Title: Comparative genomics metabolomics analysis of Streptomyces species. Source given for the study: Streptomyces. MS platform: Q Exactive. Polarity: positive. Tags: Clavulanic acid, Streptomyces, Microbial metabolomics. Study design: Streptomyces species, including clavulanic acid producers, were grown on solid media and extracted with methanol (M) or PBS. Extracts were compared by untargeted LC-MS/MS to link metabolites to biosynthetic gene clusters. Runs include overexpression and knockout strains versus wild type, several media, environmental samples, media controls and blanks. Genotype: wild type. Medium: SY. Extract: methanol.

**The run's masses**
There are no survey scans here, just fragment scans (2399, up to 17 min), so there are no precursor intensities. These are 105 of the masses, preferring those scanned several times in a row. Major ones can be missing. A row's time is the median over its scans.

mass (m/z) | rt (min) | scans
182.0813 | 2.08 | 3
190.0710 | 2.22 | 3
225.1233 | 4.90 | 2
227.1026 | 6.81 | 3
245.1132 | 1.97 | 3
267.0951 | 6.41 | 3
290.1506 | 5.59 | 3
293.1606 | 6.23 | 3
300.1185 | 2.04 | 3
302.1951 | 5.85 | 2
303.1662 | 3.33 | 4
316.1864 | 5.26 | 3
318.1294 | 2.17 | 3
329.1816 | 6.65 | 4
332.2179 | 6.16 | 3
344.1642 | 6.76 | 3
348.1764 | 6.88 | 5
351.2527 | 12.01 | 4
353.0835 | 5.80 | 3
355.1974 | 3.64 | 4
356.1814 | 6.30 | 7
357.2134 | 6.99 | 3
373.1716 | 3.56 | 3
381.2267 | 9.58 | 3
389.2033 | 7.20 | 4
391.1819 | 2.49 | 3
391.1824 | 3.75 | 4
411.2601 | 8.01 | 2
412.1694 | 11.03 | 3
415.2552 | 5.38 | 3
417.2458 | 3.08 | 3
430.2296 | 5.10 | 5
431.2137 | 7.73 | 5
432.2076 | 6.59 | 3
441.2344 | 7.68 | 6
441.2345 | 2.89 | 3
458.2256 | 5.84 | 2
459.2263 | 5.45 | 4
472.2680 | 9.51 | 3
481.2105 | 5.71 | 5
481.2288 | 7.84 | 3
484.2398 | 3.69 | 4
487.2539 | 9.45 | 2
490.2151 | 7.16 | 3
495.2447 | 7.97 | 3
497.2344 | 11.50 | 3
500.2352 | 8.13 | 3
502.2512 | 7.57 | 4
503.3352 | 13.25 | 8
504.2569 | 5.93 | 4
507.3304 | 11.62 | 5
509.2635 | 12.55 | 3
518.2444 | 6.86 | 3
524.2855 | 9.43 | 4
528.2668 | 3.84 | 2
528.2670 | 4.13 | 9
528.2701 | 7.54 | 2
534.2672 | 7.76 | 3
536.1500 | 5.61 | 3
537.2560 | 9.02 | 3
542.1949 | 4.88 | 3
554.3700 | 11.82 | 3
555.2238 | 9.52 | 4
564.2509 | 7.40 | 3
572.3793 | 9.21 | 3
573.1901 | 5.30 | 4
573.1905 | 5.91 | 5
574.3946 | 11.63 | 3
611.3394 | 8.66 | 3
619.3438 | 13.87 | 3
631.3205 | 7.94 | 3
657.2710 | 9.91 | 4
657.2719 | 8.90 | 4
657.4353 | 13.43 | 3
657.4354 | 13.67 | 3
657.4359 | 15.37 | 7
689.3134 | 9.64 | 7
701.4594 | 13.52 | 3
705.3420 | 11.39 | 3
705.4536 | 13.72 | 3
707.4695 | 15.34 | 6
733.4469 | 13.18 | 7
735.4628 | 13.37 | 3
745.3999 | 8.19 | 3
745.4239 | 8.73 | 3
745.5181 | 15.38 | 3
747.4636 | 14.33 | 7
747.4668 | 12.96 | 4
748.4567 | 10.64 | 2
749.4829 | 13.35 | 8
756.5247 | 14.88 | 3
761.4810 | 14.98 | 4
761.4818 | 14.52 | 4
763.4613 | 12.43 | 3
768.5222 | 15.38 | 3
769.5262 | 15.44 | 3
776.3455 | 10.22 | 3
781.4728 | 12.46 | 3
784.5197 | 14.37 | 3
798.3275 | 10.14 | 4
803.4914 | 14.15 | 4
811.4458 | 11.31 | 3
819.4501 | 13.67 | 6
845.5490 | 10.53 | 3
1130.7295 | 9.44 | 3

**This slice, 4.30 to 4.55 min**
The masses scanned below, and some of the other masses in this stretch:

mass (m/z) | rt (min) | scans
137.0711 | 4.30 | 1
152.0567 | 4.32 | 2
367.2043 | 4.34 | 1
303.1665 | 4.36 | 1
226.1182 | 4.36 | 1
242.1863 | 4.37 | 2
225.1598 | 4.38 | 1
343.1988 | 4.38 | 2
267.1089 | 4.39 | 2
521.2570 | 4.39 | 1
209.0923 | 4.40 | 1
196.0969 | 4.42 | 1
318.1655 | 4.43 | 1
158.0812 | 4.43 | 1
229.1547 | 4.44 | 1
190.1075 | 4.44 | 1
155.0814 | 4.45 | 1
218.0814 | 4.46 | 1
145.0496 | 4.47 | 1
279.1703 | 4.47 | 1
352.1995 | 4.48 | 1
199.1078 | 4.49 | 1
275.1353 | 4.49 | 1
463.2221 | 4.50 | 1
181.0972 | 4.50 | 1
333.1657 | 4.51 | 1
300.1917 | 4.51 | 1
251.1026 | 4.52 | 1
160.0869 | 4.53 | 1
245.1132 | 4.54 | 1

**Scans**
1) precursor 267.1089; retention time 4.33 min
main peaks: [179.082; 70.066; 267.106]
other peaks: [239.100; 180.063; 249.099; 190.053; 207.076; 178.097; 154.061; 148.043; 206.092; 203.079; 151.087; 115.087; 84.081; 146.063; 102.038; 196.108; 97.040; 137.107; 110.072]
C11H15N4O4+; most likely C11H14N4O4 as [M+H]+. No structure assigned.
Fragment ions:
70.066: C4H8N+
151.087: C8H11N2O+
154.061: C6H8N3O2+
178.097: C9H12N3O+ (loss of C2H3NO3)
179.082: C9H11N2O2+ (loss of C2H4N2O2)
206.092: C10H12N3O2+ (loss of CH3NO2)
207.076: C10H11N2O3+ (loss of CH4N2O)
249.099: C11H13N4O3+ (loss of H2O)

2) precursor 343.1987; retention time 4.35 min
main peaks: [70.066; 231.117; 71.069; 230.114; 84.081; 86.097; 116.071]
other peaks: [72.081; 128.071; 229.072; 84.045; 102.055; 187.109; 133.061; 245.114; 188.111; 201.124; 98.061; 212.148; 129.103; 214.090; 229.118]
C15H27N4O5+; most likely C15H26N4O5 as [M+H]+. No structure assigned.
Fragment ions:
70.066: C4H8N+
72.081: C4H10N+
84.045: C4H6NO+
84.081: C5H10N+
86.097: C5H12N+
98.061: C5H8NO+
102.055: C4H8NO2+
116.071: C5H10NO2+
128.071: C6H10NO2+
129.103: C6H13N2O+
133.061: C4H9N2O3+
187.109: C8H15N2O3+
201.124: C9H17N2O3+
229.118: C10H17N2O4+
230.114: C9H16N3O4+
245.114: C10H17N2O5+ (loss of C5H10N2)

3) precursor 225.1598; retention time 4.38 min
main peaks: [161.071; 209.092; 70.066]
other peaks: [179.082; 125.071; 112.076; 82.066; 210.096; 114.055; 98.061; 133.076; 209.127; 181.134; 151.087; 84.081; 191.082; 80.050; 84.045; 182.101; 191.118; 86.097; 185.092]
Ion formula C12H21N2O2+; adduct and structure open. This scan alone may not settle the call. Much of the strong signal is not assigned to this ion.

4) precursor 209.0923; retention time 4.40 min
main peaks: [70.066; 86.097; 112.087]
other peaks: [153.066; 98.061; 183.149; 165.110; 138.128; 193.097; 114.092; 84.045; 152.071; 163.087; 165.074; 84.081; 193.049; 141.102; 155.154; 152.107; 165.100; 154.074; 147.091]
Tentative composition C10H13N2O3+.
Fragment ions:
70.066: C4H8N+
84.045: C4H6NO+
84.081: C5H10N+
98.061: C5H8NO+
152.071: C8H10NO2+ (loss of C2H3NO)
153.066: C7H9N2O2+ (loss of C3H4O)
163.087: C9H11N2O+ (loss of CH2O2)

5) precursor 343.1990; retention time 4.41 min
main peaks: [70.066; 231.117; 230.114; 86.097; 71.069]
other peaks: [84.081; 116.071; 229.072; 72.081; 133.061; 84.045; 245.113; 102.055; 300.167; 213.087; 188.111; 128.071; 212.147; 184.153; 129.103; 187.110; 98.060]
C15H27N4O5+; most likely C15H26N4O5 as [M+H]+. No structure assigned.
Fragment ions:
70.066: C4H8N+
72.081: C4H10N+
84.045: C4H6NO+
84.081: C5H10N+
86.097: C5H12N+
98.060: C5H8NO+
102.055: C4H8NO2+
116.071: C5H10NO2+
128.071: C6H10NO2+
129.103: C6H13N2O+
133.061: C4H9N2O3+
213.087: C9H13N2O4+
230.114: C9H16N3O4+
245.113: C10H17N2O5+ (loss of C5H10N2)

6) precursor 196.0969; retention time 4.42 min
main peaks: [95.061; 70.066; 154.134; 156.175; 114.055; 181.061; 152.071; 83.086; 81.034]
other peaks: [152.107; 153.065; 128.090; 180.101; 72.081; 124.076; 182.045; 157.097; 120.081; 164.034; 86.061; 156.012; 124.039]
C10H14NO3+; most likely C10H13NO3 as [M+H]+. No structure assigned. Much of the strong signal is not assigned to this ion.

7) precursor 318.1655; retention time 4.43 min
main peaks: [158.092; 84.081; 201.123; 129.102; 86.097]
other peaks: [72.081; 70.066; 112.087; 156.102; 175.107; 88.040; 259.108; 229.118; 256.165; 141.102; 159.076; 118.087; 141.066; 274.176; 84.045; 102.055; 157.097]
C13H24N3O6+; most likely C13H23N3O6 as [M+H]+. No structure assigned.
Fragment ions:
70.066: C4H8N+
72.081: C4H10N+
84.045: C4H6NO+
84.081: C5H10N+
86.097: C5H12N+
88.040: C3H6NO2+
112.087: C5H10N3+
118.087: C5H12NO2+
129.102: C6H13N2O+
141.066: C6H9N2O2+
141.102: C7H13N2O+
156.102: C8H14NO2+
158.092: C6H12N3O2+
159.076: C6H11N2O3+
175.107: C7H15N2O3+
201.123: C9H17N2O3+
229.118: C10H17N2O4+ (loss of C3H7NO2)
256.165: C12H22N3O3+ (loss of CH2O3)
274.176: C12H24N3O4+ (loss of CO2)

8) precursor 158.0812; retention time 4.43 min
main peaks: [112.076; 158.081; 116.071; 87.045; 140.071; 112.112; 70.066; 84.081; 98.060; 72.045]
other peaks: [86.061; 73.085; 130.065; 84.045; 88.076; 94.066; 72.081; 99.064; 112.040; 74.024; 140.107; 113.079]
Ion formula C7H12NO3+; adduct and structure open.
Fragment ions:
70.066: C4H8N+ (loss of C3H4O3)
72.045: C3H6NO+ (loss of C4H6O2)
72.081: C4H10N+ (loss of C3H2O3)
74.024: C2H4NO2+ (loss of C5H8O)
84.045: C4H6NO+ (loss of C3H6O2)
84.081: C5H10N+ (loss of C2H2O3)
86.061: C4H8NO+ (loss of C3H4O2)
87.045: C4H7O2+ (loss of C3H5NO)
88.076: C4H10NO+ (loss of C3H2O2)
94.066: C6H8N+ (loss of CH2O2 + H2O)
98.060: C5H8NO+ (loss of C2H4O2)
112.040: C5H6NO2+ (loss of C2H6O)
112.076: C6H10NO+ (loss of CH2O2)
116.071: C5H10NO2+ (loss of C2H2O)
140.071: C7H10NO2+ (loss of H2O)
158.081: C7H12NO3+ precursor

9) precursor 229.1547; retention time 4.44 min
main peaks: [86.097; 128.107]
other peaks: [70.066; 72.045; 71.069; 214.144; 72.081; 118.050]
C11H21N2O3+; most likely C11H20N2O3 as [M+H]+. No structure assigned. Class: Carboxylic acids and derivatives.
Fragment ions:
70.066: C4H8N+
72.045: C3H6NO+
86.097: C5H12N+
128.107: C7H14NO+

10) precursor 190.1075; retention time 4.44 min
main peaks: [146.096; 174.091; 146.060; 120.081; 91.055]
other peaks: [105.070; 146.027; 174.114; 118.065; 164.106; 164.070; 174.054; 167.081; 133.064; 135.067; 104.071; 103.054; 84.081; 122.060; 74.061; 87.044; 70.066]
Tentative composition C8H16NO4+. Much of the strong signal is not assigned to this ion.

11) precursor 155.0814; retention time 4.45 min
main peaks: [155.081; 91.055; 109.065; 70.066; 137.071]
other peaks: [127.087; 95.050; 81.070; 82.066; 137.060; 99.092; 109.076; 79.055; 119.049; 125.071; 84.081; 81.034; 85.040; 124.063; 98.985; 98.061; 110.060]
C7H11N2O2+; most likely C7H10N2O2 as [M+H]+. No structure assigned.
Fragment ions:
70.066: C4H8N+ (loss of C3H3NO2)
79.055: C6H7+ (loss of CH4N2O2)
81.034: C5H5O+ (loss of C2H6N2O)
81.070: C6H9+ (loss of CH2N2O2)
82.066: C5H8N+ (loss of C2H3NO2)
84.081: C5H10N+ (loss of C2HNO2)
85.040: C3H5N2O+ (loss of C4H6O)
95.050: C6H7O+ (loss of CH4N2O)
98.061: C5H8NO+ (loss of C2H3NO)
99.092: C5H11N2+ (loss of C2O2)
109.076: C6H9N2+ (loss of CH2O2)
110.060: C6H8NO+ (loss of CH3NO)
125.071: C6H9N2O+ (loss of CH2O)
127.087: C6H11N2O+ (loss of CO)
137.071: C7H9N2O+ (loss of H2O)
155.081: C7H11N2O2+ precursor

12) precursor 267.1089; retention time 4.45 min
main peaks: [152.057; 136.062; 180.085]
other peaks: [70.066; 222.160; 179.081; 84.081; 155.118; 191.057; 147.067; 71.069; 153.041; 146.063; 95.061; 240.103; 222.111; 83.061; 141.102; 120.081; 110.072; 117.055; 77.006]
Ion formula C11H15N4O4+; adduct and structure open. This scan alone may not settle the call.

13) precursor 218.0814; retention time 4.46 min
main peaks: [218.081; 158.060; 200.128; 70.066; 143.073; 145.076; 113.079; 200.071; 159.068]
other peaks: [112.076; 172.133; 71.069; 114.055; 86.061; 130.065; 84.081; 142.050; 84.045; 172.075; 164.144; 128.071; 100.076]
Tentative composition C12H12NO3+.

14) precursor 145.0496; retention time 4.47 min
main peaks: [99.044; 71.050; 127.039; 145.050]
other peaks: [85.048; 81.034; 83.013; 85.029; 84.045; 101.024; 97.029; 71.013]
Ion formula C6H9O4+; adduct and structure open.
Fragment ions:
71.050: C4H7O+ (loss of C2H2O3)
81.034: C5H5O+ (loss of CH2O2 + H2O)
83.013: C4H3O2+ (loss of C2H6O2)
85.029: C4H5O2+ (loss of C2H4O2)
99.044: C5H7O2+ (loss of CH2O2)
127.039: C6H7O3+ (loss of H2O)
145.050: C6H9O4+ precursor

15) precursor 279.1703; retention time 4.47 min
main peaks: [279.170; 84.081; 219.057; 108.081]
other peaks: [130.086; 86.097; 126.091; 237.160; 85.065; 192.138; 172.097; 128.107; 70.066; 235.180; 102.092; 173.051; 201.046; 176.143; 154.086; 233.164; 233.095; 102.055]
Tentative composition C15H23N2O3+. The call may need more than this one scan.
Fragment ions:
70.066: C4H8N+
84.081: C5H10N+
85.065: C5H9O+
86.097: C5H12N+
102.092: C5H12NO+
108.081: C7H10N+
126.091: C7H12NO+
128.107: C7H14NO+
130.086: C6H12NO2+
172.097: C8H14NO3+
176.143: C12H18N+
192.138: C12H18NO+ (loss of C3H5NO2)
235.180: C14H23N2O+ (loss of CO2)
237.160: C13H21N2O2+ (loss of C2H2O)
279.170: C15H23N2O3+ precursor

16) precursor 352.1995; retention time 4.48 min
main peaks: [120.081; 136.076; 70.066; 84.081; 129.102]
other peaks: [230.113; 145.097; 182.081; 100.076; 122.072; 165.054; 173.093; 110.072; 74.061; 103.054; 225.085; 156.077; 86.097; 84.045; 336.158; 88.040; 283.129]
Fragments with one fitting formula: 173.093 C7H13N2O3+, 156.077 C6H10N3O2+, 145.097 C6H13N2O2+, 136.076 C8H10NO+, 129.102 C6H13N2O+, 122.072 C6H8N3+, 120.081 C8H10N+, 110.072 C5H8N3+, 103.054 C8H7+, 100.076 C5H10NO+, 86.097 C5H12N+, 84.081 C5H10N+, 74.061 C3H8NO+. Possible markers: 136.076 (tyrosine immonium), 120.081 (phenylalanine immonium), 84.081 (lysine or pipecolate immonium). No formula scored well. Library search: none.

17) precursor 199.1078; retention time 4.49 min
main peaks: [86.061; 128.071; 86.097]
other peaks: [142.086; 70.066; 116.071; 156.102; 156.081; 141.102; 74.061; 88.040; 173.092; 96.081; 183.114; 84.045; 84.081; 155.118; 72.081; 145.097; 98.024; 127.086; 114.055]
Ion formula C9H15N2O3+; adduct and structure open.
Fragment ions:
70.066: C4H8N+
74.061: C3H8NO+
86.061: C4H8NO+
86.097: C5H12N+
88.040: C3H6NO2+
116.071: C5H10NO2+ (loss of C4H5NO)
128.071: C6H10NO2+ (loss of C3H5NO)
141.102: C7H13N2O+ (loss of C2H2O2)
142.086: C7H12NO2+ (loss of C2H3NO)
156.102: C8H14NO2+ (loss of HNCO)

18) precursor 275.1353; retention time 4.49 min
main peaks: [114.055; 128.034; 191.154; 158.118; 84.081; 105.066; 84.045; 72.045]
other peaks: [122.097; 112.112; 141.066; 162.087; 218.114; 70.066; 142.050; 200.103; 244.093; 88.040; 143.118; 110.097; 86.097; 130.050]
C10H19N4O5+; most likely C10H18N4O5 as [M+H]+. No structure assigned. This scan alone may not settle the call.
Fragment ions:
70.066: C4H8N+
72.045: C3H6NO+
84.045: C4H6NO+
84.081: C5H10N+
86.097: C5H12N+
88.040: C3H6NO2+
105.066: C3H9N2O2+
110.097: C7H12N+
112.112: C7H14N+
114.055: C5H8NO2+
122.097: C8H12N+
128.034: C5H6NO3+
130.050: C5H8NO3+
141.066: C6H9N2O2+
142.050: C6H8NO3+
143.118: C7H15N2O+
158.118: C8H16NO2+
162.087: C5H12N3O3+
200.103: C8H14N3O3+ (loss of C2H5NO2)
218.114: C8H16N3O4+ (loss of C2H3NO)
244.093: C9H14N3O5+ (loss of CH5N)

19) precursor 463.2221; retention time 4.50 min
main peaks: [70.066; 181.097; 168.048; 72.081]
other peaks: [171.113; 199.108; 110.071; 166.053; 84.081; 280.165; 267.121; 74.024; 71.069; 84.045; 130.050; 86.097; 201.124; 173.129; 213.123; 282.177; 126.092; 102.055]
C19H35N4O7S+; most likely C19H34N4O7S as [M+H]+. No structure assigned.
Fragment ions:
70.066: C4H8N+
72.081: C4H10N+
74.024: C2H4NO2+
84.045: C4H6NO+
84.081: C5H10N+
86.097: C5H12N+
102.055: C4H8NO2+
110.071: C5H8N3+
126.092: C7H12NO+
130.050: C5H8NO3+
166.053: C5H12NO3S+
168.048: C8H10NOS+
171.113: C8H15N2O2+
173.129: C8H17N2O2+
181.097: C9H13N2O2+
199.108: C9H15N2O3+
201.124: C9H17N2O3+
213.123: C10H17N2O3+
280.165: C14H22N3O3+
Structure candidates for C19H34N4O7S [M+H]+, most likely first:
CC(C)C(NC(=O)C(CCS(C)=O)NC(=O)C(NC(=O)C1CCCN1)C(C)O)C(=O)O (in silico), p=0.13
something else, p=0.87

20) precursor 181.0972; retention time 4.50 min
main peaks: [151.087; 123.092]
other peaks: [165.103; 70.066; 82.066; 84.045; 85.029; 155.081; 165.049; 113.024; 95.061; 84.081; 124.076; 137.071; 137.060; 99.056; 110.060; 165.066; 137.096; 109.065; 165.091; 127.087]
Tentative composition C9H13N2O2+.
Fragment ions:
70.066: C4H8N+
82.066: C5H8N+ (loss of C4H5NO2)
84.045: C4H6NO+ (loss of C5H7NO)
84.081: C5H10N+ (loss of C4H3NO2)
85.029: C4H5O2+ (loss of C5H8N2)
95.061: C5H7N2+ (loss of C4H6O2)
123.092: C7H11N2+ (loss of C2H2O2)
124.076: C7H10NO+ (loss of C2H3NO)
151.087: C8H11N2O+ (loss of CH2O)
155.081: C7H11N2O2+ (loss of C2H2)

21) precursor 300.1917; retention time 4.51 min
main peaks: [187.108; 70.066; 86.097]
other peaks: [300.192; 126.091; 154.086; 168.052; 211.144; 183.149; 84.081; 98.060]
C14H26N3O4+; most likely C14H25N3O4 as [M+H]+. No structure assigned.
Fragment ions:
70.066: C4H8N+
84.081: C5H10N+
86.097: C5H12N+
126.091: C7H12NO+
154.086: C8H12NO2+
183.149: C10H19N2O+
187.108: C8H15N2O3+
211.144: C11H19N2O2+ (loss of C3H7NO2)
300.192: C14H26N3O4+ precursor
Structure candidates for C14H25N3O4 [M+H]+, most likely first:
Ile-Pro-Ala, CCC(C)C(N)C(=O)N1CCCC1C(=O)NC(C)C(=O)O, p=0.16
Leu-Pro-Ala, CC(C)CC(N)C(=O)N1CCCC1C(=O)NC(C)C(=O)O, p=0.11
something else, p=0.73

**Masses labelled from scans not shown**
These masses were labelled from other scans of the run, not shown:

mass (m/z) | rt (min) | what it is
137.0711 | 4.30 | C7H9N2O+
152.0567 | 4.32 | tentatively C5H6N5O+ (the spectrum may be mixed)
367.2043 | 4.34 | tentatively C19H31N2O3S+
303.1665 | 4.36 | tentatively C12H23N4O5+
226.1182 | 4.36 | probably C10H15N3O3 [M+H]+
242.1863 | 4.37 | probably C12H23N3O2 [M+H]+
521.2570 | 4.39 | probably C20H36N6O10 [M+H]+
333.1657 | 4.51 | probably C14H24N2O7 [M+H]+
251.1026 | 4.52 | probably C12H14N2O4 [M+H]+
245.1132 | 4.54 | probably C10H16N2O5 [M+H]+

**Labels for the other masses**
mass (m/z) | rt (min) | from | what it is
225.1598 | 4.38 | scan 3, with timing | probably [M+H-NH3]+ of the molecule that gives 242.1863 (C12H23N3O2)
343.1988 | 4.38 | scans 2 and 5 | probably C15H26N4O5 [M+H]+
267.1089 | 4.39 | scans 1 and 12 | probably C11H14N4O4 [M+H]+
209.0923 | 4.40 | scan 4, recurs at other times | tentatively C10H13N2O3+ (perhaps background, or a peak's tail)
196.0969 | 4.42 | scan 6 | probably C10H13NO3 [M+H]+ (the spectrum may be mixed)
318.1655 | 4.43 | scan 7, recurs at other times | probably C13H23N3O6 [M+H]+ (perhaps background, or a peak's tail)
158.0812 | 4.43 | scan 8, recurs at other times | C7H12NO3+ (perhaps background, or a peak's tail)
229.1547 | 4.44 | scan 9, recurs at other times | probably C11H20N2O3 [M+H]+ (perhaps background, or a peak's tail)
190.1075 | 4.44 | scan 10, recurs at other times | tentatively C8H16NO4+ (the spectrum may be mixed) (perhaps background, or a peak's tail)
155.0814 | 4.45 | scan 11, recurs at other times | probably C7H10N2O2 [M+H]+ (perhaps background, or a peak's tail)
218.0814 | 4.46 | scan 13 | tentatively C12H12NO3+
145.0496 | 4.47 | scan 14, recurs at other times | C6H9O4+ (perhaps background, or a peak's tail)
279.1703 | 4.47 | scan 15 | tentatively C15H23N2O3+
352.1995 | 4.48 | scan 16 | unassigned
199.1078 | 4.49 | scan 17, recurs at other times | C9H15N2O3+ (perhaps background, or a peak's tail)
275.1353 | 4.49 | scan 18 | probably C10H18N4O5 [M+H]+
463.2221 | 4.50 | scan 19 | probably C19H34N4O7S [M+H]+
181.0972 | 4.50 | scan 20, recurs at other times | tentatively C9H13N2O2+ (perhaps background, or a peak's tail)
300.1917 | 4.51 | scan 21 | probably C14H25N3O4 [M+H]+
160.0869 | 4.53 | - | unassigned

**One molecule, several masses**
- At 4.37 min, 2 masses probably come from one molecule, C12H23N3O2: 242.1863 [M+H]+ and 225.1598 [M+H-NH3]+.